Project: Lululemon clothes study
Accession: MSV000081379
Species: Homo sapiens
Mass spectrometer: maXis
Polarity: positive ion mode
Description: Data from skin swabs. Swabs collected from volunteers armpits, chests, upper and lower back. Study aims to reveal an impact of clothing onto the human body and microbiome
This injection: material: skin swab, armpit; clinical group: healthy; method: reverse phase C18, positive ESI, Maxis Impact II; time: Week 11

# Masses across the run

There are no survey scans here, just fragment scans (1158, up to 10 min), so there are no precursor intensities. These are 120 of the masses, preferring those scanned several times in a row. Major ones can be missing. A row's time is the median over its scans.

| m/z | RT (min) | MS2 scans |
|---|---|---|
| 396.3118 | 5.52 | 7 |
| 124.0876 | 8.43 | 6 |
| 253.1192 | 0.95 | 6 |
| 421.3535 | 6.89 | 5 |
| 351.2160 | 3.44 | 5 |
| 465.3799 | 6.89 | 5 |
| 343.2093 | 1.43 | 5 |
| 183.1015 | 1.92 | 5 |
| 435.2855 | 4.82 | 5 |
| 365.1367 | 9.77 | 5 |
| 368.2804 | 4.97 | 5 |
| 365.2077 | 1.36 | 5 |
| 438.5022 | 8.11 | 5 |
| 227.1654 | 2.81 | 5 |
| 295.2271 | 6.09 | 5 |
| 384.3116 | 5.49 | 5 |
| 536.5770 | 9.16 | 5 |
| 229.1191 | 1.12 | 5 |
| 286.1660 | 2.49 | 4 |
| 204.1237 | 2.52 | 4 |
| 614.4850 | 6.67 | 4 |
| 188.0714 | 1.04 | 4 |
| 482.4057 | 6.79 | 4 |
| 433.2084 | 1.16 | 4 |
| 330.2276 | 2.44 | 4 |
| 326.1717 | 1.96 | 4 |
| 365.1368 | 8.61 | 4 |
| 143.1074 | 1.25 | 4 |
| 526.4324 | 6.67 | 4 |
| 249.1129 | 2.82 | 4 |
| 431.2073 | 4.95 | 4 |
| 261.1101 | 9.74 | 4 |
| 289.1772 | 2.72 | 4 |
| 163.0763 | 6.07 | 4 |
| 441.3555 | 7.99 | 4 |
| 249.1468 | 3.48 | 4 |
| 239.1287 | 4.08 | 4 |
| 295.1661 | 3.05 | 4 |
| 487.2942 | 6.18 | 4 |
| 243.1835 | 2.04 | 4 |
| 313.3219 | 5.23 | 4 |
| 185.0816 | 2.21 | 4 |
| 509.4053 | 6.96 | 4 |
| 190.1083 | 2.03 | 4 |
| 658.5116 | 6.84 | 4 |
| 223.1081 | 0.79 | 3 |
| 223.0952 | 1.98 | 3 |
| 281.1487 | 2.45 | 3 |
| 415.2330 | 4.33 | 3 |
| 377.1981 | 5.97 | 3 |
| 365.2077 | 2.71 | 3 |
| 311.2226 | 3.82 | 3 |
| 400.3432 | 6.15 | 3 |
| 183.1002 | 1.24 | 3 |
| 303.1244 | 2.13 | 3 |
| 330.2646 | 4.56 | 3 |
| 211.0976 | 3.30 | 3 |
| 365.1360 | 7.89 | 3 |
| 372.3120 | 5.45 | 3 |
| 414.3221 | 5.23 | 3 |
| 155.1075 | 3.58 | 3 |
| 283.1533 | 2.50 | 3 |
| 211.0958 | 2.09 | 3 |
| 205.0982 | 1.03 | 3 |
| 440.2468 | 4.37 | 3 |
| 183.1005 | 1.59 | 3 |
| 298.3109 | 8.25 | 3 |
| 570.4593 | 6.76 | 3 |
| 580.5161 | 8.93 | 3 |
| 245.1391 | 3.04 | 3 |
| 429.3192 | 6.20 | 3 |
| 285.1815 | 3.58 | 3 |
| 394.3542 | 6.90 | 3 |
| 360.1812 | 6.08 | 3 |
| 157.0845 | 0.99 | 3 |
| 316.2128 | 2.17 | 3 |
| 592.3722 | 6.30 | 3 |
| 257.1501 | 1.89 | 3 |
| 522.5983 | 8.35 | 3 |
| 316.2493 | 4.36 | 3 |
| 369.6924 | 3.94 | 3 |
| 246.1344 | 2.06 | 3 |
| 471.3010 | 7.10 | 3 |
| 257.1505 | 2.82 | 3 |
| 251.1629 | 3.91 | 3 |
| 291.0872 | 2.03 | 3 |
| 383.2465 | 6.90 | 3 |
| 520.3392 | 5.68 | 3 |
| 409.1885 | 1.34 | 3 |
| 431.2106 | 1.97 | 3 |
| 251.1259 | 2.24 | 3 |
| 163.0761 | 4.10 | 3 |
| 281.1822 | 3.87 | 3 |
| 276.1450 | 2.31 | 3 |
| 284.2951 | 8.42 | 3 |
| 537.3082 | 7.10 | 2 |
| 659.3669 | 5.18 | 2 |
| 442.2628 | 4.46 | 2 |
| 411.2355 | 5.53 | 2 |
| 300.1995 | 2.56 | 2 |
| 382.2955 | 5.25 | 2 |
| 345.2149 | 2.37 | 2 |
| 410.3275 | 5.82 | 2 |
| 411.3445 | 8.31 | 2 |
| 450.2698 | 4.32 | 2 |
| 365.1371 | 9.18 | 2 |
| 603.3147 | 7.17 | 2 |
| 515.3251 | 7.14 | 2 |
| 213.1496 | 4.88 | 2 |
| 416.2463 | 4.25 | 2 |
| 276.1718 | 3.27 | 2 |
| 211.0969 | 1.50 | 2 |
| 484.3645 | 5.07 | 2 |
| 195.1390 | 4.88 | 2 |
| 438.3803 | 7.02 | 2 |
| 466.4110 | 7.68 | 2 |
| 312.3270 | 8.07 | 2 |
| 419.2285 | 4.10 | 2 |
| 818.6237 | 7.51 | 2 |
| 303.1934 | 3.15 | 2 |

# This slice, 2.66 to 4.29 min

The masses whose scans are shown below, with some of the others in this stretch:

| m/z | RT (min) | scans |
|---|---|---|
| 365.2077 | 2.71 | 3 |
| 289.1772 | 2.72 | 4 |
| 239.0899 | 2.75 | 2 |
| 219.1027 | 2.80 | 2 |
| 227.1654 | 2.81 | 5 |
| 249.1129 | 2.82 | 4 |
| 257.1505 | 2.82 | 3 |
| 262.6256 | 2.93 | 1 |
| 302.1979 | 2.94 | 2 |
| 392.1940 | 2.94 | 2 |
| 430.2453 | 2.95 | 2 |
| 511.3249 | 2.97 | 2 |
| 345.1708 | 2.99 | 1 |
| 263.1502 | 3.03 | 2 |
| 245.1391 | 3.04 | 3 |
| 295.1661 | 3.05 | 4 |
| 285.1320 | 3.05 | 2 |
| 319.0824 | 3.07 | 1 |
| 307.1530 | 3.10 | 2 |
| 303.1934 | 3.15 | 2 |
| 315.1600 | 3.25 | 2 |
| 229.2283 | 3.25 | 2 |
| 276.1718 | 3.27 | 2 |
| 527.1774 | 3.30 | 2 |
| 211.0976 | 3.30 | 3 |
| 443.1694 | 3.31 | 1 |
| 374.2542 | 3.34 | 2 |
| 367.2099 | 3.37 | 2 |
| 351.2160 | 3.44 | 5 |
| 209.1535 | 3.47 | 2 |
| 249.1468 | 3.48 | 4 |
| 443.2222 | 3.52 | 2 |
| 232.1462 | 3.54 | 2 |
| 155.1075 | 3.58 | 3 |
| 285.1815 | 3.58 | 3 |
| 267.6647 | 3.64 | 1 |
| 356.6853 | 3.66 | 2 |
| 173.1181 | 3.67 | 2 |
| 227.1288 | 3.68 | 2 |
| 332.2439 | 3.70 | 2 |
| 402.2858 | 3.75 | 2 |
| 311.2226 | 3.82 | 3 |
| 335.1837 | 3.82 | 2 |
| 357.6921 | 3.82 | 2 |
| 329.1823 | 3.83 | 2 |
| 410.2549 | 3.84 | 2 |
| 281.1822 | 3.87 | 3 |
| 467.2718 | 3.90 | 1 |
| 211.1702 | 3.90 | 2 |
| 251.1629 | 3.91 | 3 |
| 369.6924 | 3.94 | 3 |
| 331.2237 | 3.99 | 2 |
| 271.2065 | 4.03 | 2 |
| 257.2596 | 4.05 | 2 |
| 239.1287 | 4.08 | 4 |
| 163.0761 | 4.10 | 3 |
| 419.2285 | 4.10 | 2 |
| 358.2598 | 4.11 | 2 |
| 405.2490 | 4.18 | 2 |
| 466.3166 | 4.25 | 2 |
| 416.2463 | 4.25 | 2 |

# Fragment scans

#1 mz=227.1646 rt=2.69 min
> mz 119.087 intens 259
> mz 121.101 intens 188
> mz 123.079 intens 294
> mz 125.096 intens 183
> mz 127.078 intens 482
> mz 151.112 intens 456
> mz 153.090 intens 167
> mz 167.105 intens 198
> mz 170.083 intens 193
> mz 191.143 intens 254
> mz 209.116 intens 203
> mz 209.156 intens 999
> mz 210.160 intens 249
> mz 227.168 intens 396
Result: Best ion formula, uncertain: C13H23O3+.

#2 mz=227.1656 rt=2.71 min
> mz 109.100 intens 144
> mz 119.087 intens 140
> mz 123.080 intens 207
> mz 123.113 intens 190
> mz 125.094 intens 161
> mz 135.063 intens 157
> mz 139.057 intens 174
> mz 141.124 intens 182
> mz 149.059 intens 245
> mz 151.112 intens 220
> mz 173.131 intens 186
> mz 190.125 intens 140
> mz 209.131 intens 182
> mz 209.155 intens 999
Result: Best ion formula, uncertain: C13H23O3+.

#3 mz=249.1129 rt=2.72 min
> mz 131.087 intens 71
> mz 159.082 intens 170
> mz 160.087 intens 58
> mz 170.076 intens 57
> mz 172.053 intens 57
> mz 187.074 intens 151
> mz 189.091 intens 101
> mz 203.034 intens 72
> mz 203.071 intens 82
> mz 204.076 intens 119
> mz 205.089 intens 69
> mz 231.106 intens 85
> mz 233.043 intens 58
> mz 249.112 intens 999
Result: Best ion formula, uncertain: C14H17O4+.

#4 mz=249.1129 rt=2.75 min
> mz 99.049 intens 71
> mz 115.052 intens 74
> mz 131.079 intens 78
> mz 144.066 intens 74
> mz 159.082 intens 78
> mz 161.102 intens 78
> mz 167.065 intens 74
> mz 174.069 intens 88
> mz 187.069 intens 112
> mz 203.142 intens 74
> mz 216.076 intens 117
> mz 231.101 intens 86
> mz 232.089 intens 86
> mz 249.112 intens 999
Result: Best ion formula, uncertain: C14H17O4+.

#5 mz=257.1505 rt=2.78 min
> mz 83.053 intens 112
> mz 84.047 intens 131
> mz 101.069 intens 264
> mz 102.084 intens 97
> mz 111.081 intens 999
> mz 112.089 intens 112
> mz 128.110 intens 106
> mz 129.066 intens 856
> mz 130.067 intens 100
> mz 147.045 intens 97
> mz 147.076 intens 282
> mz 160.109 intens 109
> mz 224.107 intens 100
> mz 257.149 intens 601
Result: C12H21N2O4+; most likely C12H20N2O4 as [M+H]+. No structure assigned. Confidence 0.92. Class: Carboxylic acids and derivatives. This scan alone may not settle the call.
Fragment ions:
- m/z 101.069 C4H9N2O+
- m/z 111.081 C7H11O+
- m/z 129.066 C5H9N2O2+
- m/z 147.045 C9H7O2+
- m/z 147.076 C5H11N2O3+
- m/z 257.149 C12H21N2O4+ (precursor)

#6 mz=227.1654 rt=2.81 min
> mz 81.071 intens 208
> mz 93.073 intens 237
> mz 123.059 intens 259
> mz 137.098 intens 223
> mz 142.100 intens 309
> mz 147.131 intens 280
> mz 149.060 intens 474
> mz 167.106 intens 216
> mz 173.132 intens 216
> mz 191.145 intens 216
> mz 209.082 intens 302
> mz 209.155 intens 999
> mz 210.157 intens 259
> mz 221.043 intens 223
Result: Best ion formula, uncertain: C13H23O3+. Some main peaks are unassigned, so the spectrum may be mixed.

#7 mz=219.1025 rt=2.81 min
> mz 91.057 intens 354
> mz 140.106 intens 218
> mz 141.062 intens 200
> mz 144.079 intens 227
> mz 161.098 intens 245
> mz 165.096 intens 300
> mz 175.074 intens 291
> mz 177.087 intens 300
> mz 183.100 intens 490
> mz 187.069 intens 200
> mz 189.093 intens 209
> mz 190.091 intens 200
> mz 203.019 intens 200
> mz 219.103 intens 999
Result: Best ion formula, uncertain: C13H15O3+. This scan alone may not settle the call.

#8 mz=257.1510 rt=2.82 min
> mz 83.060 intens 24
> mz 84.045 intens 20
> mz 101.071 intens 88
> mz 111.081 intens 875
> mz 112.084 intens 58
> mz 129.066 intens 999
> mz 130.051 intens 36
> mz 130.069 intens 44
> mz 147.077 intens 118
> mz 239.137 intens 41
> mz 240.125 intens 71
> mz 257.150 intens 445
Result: C12H21N2O4+; most likely C12H20N2O4 as [M+H]+. No structure assigned. Confidence 0.98. Class: Carboxylic acids and derivatives.
Fragment ions:
- m/z 101.071 C4H9N2O+
- m/z 111.081 C7H11O+
- m/z 129.066 C5H9N2O2+
- m/z 147.077 C5H11N2O3+
- m/z 239.137 C12H19N2O3+ (loss of H2O)
- m/z 240.125 C12H18NO4+ (loss of NH3)
- m/z 257.150 C12H21N2O4+ (precursor)

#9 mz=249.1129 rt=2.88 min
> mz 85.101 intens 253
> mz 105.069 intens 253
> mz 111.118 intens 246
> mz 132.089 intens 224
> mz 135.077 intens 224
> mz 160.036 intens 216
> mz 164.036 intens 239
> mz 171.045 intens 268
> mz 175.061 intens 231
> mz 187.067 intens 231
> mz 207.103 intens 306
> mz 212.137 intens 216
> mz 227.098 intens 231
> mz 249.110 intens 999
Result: The ion is C14H17O4+. This scan alone may not settle the call. Some main peaks are unassigned, so the spectrum may be mixed.

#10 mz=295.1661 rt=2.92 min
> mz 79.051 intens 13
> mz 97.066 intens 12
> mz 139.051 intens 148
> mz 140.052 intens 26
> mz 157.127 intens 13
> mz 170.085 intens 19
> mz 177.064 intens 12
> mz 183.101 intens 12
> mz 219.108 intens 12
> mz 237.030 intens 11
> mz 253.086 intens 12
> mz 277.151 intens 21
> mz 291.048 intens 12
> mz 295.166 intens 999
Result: C15H23N2O4+; most likely C15H22N2O4 as [M+H]+. No structure assigned. This scan alone may not settle the call. Confidence 0.79.
Fragment ions:
- m/z 97.066 C6H9O+
- m/z 139.051 C6H7N2O2+
- m/z 183.101 C10H15O3+
- m/z 295.166 C15H23N2O4+ (precursor)

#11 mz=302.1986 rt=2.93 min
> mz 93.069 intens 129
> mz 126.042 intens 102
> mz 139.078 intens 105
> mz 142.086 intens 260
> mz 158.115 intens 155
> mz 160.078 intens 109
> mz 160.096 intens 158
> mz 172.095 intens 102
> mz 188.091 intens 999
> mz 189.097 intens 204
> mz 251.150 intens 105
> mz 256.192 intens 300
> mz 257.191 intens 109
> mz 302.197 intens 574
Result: Best ion formula, uncertain: C15H28NO5+. This scan alone may not settle the call. Confidence 0.70.
Fragment ions:
- m/z 93.069 C7H9+
- m/z 142.086 C7H12NO2+
- m/z 160.096 C7H14NO3+
- m/z 172.095 C8H14NO3+
- m/z 188.091 C8H14NO4+
- m/z 256.192 C14H26NO3+ (loss of CH2O2)

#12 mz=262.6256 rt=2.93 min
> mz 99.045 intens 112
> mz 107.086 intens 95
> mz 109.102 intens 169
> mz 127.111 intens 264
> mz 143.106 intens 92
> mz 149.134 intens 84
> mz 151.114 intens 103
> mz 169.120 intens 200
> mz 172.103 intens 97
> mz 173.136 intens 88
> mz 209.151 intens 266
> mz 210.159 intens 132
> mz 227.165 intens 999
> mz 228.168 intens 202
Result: No confident match or formula.

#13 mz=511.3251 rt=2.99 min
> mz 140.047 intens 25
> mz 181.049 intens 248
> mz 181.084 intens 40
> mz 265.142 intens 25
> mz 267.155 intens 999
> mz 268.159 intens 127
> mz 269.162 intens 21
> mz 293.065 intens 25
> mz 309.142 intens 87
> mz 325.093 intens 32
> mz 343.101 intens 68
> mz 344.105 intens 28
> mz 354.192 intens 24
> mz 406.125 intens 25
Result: The ion is C26H48NaO8+. Confidence 0.98.
Fragment ions:
- m/z 267.155 C13H24NaO4+

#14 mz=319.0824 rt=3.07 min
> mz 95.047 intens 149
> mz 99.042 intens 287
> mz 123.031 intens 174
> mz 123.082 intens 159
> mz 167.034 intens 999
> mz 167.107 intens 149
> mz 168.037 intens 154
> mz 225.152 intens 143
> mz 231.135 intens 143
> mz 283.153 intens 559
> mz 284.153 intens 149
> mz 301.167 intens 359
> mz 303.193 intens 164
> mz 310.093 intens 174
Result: Best ion formula, uncertain: C16H15O7+. This scan alone may not settle the call. Some main peaks are unassigned, so the spectrum may be mixed.

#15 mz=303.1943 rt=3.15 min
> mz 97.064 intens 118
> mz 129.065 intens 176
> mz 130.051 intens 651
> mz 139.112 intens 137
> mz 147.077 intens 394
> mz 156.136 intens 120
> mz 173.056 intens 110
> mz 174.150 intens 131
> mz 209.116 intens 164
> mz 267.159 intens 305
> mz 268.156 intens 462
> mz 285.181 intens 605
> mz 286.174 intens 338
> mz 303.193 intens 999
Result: C14H27N2O5+; most likely C14H26N2O5 as [M+H]+. No structure assigned. Confidence 0.91. Class: Carboxylic acids and derivatives.
Fragment ions:
- m/z 97.064 C6H9O+
- m/z 129.065 C5H9N2O2+
- m/z 130.051 C5H8NO3+
- m/z 139.112 C9H15O+
- m/z 147.077 C5H11N2O3+
- m/z 173.056 C6H9N2O4+
- m/z 174.150 C9H20NO2+
- m/z 268.156 C14H22NO4+ (loss of H2O + NH3)
- m/z 285.181 C14H25N2O4+ (loss of H2O)
- m/z 303.193 C14H27N2O5+ (precursor)

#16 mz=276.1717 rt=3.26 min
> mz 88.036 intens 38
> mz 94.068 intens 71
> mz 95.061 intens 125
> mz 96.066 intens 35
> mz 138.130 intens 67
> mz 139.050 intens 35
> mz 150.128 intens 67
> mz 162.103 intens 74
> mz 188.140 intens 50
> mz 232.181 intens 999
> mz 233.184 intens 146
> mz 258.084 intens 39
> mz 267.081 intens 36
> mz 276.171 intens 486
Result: The ion is C15H22N3O2+. Confidence 0.95.
Fragment ions:
- m/z 95.061 C5H7N2+
- m/z 150.128 C10H16N+
- m/z 162.103 C9H12N3+
- m/z 188.140 C8H18N3O2+ (loss of C7H4)
- m/z 232.181 C14H22N3+ (loss of CO2)
- m/z 276.171 C15H22N3O2+ (precursor)
Ranked candidates for C15H21N3O2 [M+H]+:
- 0.12 CCCCCc1cccn1C(Cc1cnc[nH]1)C(=O)O (in silico)
- 0.88 not listed

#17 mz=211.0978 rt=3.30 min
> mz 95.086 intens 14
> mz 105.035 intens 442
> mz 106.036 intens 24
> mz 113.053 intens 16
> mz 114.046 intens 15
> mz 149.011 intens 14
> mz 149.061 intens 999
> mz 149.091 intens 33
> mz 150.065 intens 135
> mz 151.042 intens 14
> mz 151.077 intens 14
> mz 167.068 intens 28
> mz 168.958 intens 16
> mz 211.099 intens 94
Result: [M+H]+ of C11H14O4, probably 2-(2-Hydroxyethoxy)ethyl benzoate, O=C(OCCOCCO)c1ccccc1. Confidence 0.75. Class: Benzene and substituted derivatives.
Fragment ions:
- m/z 105.035 C7H5O+ benzoyl
- m/z 149.061 C9H9O2+ (piece *CCOC(=O)c1ccccc1)
- m/z 211.099 C11H15O4+ (precursor)
Ranked candidates for C11H14O4 [M+H]+:
- 0.75 2-(2-Hydroxyethoxy)ethyl benzoate, O=C(OCCOCCO)c1ccccc1
- 0.25 not listed

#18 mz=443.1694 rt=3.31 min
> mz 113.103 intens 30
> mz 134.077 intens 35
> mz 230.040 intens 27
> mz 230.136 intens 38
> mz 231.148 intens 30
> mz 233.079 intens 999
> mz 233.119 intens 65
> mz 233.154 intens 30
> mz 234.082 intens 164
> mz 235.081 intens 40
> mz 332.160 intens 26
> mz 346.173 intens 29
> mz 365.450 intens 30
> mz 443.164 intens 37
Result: Appears at about the same time as scan 17, and together they fit one molecule, C11H14O4, as [M+H]+ there and [2M+Na]+ here. That would make the ion C22H28NaO8+.
Fragment ions:
- m/z 233.119 C14H17O3+
- m/z 443.164 C22H28NaO8+ (precursor)

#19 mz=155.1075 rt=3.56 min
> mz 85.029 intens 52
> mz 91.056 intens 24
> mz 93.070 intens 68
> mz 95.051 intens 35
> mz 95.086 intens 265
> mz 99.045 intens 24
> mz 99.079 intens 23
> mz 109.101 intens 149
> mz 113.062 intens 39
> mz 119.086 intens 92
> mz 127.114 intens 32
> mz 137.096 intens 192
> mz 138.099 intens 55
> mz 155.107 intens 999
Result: The ion is C9H15O2+. Confidence 1.00.
Fragment ions:
- m/z 85.029 C4H5O2+ (loss of C5H10)
- m/z 91.056 C7H7+
- m/z 93.070 C7H9+ (loss of C2H6O2)
- m/z 95.051 C6H7O+ (loss of C3H8O)
- m/z 95.086 C7H11+ (loss of C2H4O2)
- m/z 99.045 C5H7O2+ (loss of C4H8)
- m/z 99.079 C6H11O+ (loss of C3H4O)
- m/z 109.101 C8H13+ (loss of CH2O2)
- m/z 119.086 C9H11+ (loss of 2 H2O)
- m/z 127.114 C8H15O+ (loss of CO)
- m/z 137.096 C9H13O+ (loss of H2O)
- m/z 155.107 C9H15O2+ (precursor)

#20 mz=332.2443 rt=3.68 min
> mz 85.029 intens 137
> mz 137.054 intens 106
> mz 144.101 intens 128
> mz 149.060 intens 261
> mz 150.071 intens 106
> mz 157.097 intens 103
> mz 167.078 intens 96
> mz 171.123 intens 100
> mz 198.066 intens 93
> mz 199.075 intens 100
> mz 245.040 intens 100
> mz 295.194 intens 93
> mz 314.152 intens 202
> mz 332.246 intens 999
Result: Lipid: CAR 10:0;O (C17H33NO5, [M+H]+).
Fragment ions:
- m/z 85.029 C4H5O2+
- m/z 144.101 C7H14NO2+
- m/z 149.060 C9H9O2+
- m/z 332.246 C17H34NO5+ (precursor)

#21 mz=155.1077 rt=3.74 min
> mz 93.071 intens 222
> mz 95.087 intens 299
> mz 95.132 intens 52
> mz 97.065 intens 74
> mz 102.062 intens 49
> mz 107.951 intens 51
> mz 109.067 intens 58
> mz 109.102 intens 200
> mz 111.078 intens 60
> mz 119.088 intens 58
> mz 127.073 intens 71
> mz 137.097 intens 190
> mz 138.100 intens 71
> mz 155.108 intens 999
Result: The ion is C9H15O2+. Confidence 0.99.
Fragment ions:
- m/z 93.071 C7H9+ (loss of C2H6O2)
- m/z 95.087 C7H11+ (loss of C2H4O2)
- m/z 97.065 C6H9O+ (loss of C3H6O)
- m/z 109.102 C8H13+ (loss of CH2O2)
- m/z 137.097 C9H13O+ (loss of H2O)
- m/z 155.108 C9H15O2+ (precursor)
Ranked candidates for C9H14O2 [M+H]+:
- 0.09 Octahydrocoumarin, trans-(-)-, O=C1CCC2CCCCC2O1
- 0.07 5-pentyl-3H-furan-2-one, CCCCCC1=CCC(=O)O1
- 0.04 Boschnialactone, CC1CCC2CC(=O)OCC12
- 0.80 not listed

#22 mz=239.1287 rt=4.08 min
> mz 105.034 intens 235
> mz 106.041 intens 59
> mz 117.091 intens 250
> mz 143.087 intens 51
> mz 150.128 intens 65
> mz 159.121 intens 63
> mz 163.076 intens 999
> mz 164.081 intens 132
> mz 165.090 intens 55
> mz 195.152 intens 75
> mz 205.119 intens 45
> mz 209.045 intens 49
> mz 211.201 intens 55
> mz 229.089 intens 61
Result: C13H19O4+; most likely C13H18O4 as [M+H]+. No structure assigned. Confidence 0.95. Class: Benzene and substituted derivatives.
Fragment ions:
- m/z 105.034 C7H5O+
- m/z 117.091 C6H13O2+
- m/z 143.087 C11H11+
- m/z 163.076 C10H11O2+ (loss of C3H8O2)
- m/z 165.090 C10H13O2+ (loss of C3H6O2)

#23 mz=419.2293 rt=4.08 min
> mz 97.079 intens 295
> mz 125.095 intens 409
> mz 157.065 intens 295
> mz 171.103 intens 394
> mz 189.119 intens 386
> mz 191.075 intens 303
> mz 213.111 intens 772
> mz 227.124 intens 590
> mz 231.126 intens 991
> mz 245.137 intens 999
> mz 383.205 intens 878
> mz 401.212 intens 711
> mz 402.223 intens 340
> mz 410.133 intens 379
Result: Best ion formula, uncertain: C20H35O9+. This scan alone may not settle the call.

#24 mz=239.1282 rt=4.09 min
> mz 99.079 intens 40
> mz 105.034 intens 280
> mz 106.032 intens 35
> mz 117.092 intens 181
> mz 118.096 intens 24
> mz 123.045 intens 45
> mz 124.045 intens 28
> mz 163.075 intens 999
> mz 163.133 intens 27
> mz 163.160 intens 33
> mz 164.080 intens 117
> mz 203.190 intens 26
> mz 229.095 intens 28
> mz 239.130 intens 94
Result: C13H19O4+; most likely C13H18O4 as [M+H]+. No structure assigned. Confidence 0.96. Class: Benzene and substituted derivatives.
Fragment ions:
- m/z 99.079 C6H11O+
- m/z 105.034 C7H5O+
- m/z 117.092 C6H13O2+
- m/z 123.045 C7H7O2+
- m/z 163.075 C10H11O2+ (loss of C3H8O2)
- m/z 239.130 C13H19O4+ (precursor)

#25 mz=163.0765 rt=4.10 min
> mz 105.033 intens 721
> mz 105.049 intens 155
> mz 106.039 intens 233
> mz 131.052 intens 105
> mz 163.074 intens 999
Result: The ion is C10H11O2+. This scan alone may not settle the call. Confidence 0.95.
Fragment ions:
- m/z 105.033 C7H5O+ (loss of C3H6O)
- m/z 163.074 C10H11O2+ (precursor)
Ranked candidates for C10H10O2 [M+H]+:
- 0.11 3-methoxy-1-phenylprop-2-en-1-one, COC=CC(=O)c1ccccc1
- 0.04 Benzoylacetone, CC(=O)CC(=O)c1ccccc1
- 0.85 not listed

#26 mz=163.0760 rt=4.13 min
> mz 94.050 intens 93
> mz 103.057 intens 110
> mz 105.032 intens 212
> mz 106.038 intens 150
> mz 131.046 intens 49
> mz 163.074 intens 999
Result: Best ion formula, uncertain: C10H11O2+. Possibly formed in the source.

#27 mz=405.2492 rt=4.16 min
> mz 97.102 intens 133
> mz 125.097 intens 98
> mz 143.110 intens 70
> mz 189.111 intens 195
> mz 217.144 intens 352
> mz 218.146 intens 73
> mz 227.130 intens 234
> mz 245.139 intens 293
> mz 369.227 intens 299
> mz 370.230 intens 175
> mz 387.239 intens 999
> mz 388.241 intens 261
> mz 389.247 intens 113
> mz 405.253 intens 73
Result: Best ion formula, uncertain: C20H37O8+.
Fragment ions:
- m/z 97.102 C7H13+
- m/z 125.097 C8H13O+
- m/z 189.111 C9H17O4+
- m/z 217.144 C11H21O4+
- m/z 227.130 C12H19O4+
- m/z 245.139 C12H21O5+
- m/z 369.227 C20H33O6+ (loss of 2 H2O)
- m/z 387.239 C20H35O7+ (loss of H2O)
- m/z 405.253 C20H37O8+ (precursor)

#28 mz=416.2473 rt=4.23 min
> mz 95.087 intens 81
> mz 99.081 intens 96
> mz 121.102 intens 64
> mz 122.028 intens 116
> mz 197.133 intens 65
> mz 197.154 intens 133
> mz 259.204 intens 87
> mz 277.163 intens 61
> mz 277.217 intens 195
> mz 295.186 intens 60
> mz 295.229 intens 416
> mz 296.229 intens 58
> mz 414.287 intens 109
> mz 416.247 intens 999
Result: C21H38NO5S+; most likely C21H37NO5S as [M+H]+. No structure assigned. This scan alone may not settle the call. Confidence 0.87.
Fragment ions:
- m/z 95.087 C7H11+
- m/z 99.081 C6H11O+
- m/z 121.102 C9H13+
- m/z 122.028 C3H8NO2S+
- m/z 197.133 C15H17+
- m/z 197.154 C12H21O2+
- m/z 259.204 C18H27O+
- m/z 295.229 C18H31O3+
- m/z 416.247 C21H38NO5S+ (precursor)

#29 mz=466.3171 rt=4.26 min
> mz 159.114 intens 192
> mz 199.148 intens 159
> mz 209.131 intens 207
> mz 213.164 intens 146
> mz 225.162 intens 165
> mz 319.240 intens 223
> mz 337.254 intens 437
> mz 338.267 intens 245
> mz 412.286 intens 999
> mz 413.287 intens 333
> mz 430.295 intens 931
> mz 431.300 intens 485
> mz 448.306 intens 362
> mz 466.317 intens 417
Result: C26H43NO6, [M+H]+: glycocholic acid or an isomer (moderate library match). CC(CCC(=O)NCC(=O)O)C1CCC2C3C(O)CC4CC(O)CCC4(C)C3CC(O)C12C Could also be glycohyocholic acid (CC(CCC(=O)NCC(=O)O)C1CCC2C3C(O)C(O)C4CC(O)CCC4(C)C3CCC12C). Class: Lipids and lipid-like molecules > Steroids and steroid derivatives.
Fragment ions:
- m/z 199.148 C15H19+
- m/z 209.131 C16H17+
- m/z 213.164 C16H21+
- m/z 225.162 C17H21+
- m/z 319.240 C24H31+
- m/z 337.254 C24H33O+
- m/z 412.286 C26H38NO3+ (loss of 3 H2O)
- m/z 430.295 C26H40NO4+ (loss of 2 H2O)
- m/z 448.306 C26H42NO5+ (loss of H2O)
- m/z 466.317 C26H44NO6+ (precursor)

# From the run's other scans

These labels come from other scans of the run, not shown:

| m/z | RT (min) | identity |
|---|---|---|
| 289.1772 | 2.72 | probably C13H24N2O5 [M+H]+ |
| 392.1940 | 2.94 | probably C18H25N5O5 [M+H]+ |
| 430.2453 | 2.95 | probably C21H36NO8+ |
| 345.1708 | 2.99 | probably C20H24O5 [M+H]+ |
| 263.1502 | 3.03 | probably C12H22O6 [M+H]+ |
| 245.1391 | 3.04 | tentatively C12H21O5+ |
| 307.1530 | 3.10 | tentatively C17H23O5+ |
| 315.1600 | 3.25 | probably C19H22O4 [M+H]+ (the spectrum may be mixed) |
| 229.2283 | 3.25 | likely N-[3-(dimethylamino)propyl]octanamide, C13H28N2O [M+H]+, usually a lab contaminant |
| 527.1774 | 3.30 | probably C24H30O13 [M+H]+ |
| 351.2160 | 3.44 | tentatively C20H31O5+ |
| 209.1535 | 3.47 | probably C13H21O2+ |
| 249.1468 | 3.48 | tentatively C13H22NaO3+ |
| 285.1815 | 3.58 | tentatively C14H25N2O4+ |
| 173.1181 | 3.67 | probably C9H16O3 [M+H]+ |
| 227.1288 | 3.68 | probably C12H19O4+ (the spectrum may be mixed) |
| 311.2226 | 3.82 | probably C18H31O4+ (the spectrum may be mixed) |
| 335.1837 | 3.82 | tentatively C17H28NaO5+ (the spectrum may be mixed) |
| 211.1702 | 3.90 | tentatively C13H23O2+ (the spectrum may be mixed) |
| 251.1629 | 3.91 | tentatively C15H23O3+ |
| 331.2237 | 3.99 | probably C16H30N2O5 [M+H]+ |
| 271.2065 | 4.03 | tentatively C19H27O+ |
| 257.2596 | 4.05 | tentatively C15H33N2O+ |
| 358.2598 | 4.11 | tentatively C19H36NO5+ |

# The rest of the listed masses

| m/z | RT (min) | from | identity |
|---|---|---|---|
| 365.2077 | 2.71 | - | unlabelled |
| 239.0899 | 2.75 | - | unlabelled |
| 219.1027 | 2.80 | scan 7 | tentatively C13H15O3+ |
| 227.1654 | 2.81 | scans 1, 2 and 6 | tentatively C13H23O3+ |
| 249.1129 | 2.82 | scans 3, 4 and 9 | tentatively C14H17O4+ |
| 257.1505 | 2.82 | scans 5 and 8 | probably C12H20N2O4 [M+H]+ |
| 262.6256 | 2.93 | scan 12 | unlabelled |
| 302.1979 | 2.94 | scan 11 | tentatively C15H28NO5+ |
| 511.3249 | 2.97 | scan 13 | C26H48NaO8+ |
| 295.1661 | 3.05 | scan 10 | probably C15H22N2O4 [M+H]+ |
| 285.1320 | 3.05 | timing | probably [M+Na]+ of the molecule that gives 263.1502 (C12H22O6) |
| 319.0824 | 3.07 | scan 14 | tentatively C16H15O7+ (the spectrum may be mixed) |
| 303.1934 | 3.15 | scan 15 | probably C14H26N2O5 [M+H]+ |
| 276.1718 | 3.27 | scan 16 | C15H22N3O2+ |
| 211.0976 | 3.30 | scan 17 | likely 2-(2-Hydroxyethoxy)ethyl benzoate, C11H14O4 [M+H]+, usually a lab contaminant |
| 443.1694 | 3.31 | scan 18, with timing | probably [2M+Na]+ of the molecule that gives 211.0976 (likely 2-(2-Hydroxyethoxy)ethyl benzoate), usually a lab contaminant |
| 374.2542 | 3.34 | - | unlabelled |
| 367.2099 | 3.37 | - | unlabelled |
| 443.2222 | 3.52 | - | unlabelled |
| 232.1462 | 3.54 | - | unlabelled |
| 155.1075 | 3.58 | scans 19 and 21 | C9H15O2+ |
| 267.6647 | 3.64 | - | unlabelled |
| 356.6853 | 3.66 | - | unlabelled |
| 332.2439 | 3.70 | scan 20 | CAR 10:0;O, C17H33NO5 [M+H]+ |
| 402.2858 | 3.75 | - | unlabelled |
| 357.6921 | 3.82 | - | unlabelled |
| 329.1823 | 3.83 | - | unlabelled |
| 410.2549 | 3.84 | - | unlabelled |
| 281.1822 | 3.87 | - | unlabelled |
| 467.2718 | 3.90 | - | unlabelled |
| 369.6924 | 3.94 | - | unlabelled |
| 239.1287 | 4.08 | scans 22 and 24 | probably C13H18O4 [M+H]+ |
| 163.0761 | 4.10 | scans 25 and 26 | probably C10H11O2+ |
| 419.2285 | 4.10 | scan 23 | tentatively C20H35O9+ |
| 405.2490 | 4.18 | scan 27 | tentatively C20H37O8+ |
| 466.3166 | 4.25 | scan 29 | tentatively glycocholic acid or an isomer, C26H43NO6 [M+H]+ |
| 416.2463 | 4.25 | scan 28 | probably C21H37NO5S [M+H]+ |

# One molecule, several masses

- At 3.03 min, 2 masses probably come from one molecule, C12H22O6: 263.1502 [M+H]+ and 285.1320 [M+Na]+.
- At 3.30 min, 2 masses probably come from one molecule, likely 2-(2-Hydroxyethoxy)ethyl benzoate (C11H14O4), usually a lab contaminant: 211.0976 [M+H]+ and 443.1694 [2M+Na]+.